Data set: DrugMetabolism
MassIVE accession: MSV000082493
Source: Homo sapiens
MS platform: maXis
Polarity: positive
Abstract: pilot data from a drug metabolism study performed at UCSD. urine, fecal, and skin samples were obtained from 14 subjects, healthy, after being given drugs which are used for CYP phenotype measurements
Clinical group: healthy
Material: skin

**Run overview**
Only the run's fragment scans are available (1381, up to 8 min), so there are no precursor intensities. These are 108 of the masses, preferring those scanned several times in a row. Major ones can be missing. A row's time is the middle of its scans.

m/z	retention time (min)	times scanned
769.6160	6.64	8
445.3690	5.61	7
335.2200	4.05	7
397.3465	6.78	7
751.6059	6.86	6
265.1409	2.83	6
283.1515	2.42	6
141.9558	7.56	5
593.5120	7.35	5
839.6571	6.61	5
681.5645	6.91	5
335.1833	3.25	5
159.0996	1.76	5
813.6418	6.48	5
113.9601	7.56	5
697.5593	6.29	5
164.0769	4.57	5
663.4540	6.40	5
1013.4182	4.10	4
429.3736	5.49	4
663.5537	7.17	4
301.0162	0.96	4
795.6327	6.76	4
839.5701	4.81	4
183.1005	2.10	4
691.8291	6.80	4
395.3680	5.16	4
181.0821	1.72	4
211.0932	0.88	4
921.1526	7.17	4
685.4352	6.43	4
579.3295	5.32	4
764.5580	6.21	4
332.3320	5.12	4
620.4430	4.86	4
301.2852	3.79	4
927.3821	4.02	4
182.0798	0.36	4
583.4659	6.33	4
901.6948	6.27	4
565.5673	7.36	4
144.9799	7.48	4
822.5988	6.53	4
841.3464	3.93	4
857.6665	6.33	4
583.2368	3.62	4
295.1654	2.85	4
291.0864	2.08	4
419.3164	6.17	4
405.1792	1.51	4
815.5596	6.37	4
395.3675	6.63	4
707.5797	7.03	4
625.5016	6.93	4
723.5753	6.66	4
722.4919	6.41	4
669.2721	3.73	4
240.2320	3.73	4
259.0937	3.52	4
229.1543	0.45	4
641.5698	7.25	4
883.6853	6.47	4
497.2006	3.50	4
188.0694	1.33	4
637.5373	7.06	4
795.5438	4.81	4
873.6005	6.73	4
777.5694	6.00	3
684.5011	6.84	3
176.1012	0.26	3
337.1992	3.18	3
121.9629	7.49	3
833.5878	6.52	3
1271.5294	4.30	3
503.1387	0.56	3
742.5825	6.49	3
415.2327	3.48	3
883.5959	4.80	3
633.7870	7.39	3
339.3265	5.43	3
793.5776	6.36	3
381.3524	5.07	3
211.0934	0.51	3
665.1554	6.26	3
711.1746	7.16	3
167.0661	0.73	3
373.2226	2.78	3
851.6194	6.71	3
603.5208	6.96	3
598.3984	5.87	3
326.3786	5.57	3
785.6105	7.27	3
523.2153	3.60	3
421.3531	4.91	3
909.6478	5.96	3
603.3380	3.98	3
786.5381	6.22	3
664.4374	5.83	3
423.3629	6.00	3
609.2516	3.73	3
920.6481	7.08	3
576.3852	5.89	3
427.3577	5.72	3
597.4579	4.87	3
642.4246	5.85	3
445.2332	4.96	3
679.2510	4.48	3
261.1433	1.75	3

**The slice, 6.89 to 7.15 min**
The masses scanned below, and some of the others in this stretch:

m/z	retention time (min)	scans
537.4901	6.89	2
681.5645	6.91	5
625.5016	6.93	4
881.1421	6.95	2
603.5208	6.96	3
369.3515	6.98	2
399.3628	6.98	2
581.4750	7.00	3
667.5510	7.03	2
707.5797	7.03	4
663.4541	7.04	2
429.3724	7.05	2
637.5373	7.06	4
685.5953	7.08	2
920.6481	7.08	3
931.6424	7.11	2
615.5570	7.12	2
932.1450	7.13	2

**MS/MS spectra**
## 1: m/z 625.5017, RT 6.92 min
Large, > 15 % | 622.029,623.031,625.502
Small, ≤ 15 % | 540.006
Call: The ion is C35H70NaO7+. Another ion of the same compound would help confirm this. Some main peaks are unassigned, so the spectrum may be mixed.

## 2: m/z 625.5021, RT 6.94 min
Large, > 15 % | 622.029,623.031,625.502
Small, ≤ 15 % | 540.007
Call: The ion is C35H70NaO7+. Another ion of the same compound would help confirm this. Some main peaks are unassigned, so the spectrum may be mixed.

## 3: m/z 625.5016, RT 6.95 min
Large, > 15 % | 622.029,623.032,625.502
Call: The ion is C35H70NaO7+. Another ion of the same compound would help confirm this. Some main peaks are unassigned, so the spectrum may be mixed.

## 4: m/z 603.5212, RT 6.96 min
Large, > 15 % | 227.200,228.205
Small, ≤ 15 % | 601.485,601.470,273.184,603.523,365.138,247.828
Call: Tentatively CCCCCCCCCCCCCOCCOCCOCCOCCOCCOC(=O)CCCCCCCCCCC or a related isomer (C35H70O7, [M+H]+).
Peak assignments: 227.200 = C14H27O2+; 273.184 = C18H25O2+; 603.523 = precursor

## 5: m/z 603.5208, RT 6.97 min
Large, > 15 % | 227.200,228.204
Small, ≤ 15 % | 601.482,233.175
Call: Tentatively CCCCCCCCCCCCCOCCOCCOCCOCCOCCOC(=O)CCCCCCCCCCC or a related isomer (C35H70O7, [M+H]+).
Peak assignments: 227.200 = C14H27O2+; 233.175 = C12H25O4+

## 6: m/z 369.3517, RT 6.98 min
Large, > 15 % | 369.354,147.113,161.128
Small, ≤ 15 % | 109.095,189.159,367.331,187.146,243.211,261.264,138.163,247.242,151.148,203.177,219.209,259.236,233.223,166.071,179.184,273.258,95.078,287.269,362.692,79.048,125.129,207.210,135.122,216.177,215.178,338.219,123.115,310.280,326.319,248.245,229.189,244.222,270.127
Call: The ion is C27H45+. This scan alone may not settle the call.

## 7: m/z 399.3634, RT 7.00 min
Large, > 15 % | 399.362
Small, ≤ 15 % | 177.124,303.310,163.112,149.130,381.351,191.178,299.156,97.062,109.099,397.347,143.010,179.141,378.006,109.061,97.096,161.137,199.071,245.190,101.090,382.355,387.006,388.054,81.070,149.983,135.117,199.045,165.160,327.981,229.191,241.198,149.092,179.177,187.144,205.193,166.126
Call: Ion formula probably C28H47O+. This scan alone may not settle the call.

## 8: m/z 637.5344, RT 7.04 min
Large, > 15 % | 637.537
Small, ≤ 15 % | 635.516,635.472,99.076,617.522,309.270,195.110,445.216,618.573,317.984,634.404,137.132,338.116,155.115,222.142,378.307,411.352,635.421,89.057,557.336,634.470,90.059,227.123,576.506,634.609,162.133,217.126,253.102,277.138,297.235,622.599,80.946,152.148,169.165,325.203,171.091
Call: Precursor loses HF to 617.522. By mass alone: 137.132 C10H17+. Formula: undetermined. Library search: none.

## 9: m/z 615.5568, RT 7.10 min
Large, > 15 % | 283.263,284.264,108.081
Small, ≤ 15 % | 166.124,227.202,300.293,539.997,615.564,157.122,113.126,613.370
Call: By mass alone: 166.124 C10H16NO+, 108.081 C7H10N+. Formula: undetermined. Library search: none.

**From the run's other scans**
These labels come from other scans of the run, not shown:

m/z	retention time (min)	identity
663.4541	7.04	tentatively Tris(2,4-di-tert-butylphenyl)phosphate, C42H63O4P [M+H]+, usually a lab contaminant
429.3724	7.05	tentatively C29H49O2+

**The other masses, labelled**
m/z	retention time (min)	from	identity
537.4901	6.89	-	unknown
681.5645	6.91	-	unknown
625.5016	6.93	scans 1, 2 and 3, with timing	probably [M+Na]+ of the molecule that gives 603.5208 (C35H70O7), usually a lab contaminant
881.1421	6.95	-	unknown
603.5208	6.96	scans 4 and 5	tentatively CCCCCCCCCCCCCOCCOCCOCCOCCOCCOC(=O)CCCCCCCCCCC or an isomer, C35H70O7 [M+H]+, usually a lab contaminant
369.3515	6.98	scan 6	probably C27H45+
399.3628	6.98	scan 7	tentatively C28H47O+
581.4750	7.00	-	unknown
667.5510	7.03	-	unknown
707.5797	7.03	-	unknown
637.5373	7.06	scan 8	unknown
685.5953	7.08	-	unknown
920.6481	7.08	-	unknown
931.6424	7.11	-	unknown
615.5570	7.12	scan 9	unknown
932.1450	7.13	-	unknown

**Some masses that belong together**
- At 6.96 min, 2 masses probably come from one molecule, tentatively CCCCCCCCCCCCCOCCOCCOCCOCCOCCOC(=O)CCCCCCCCCCC or an isomer (C35H70O7), usually a lab contaminant: 603.5208 [M+H]+ and 625.5016 [M+Na]+.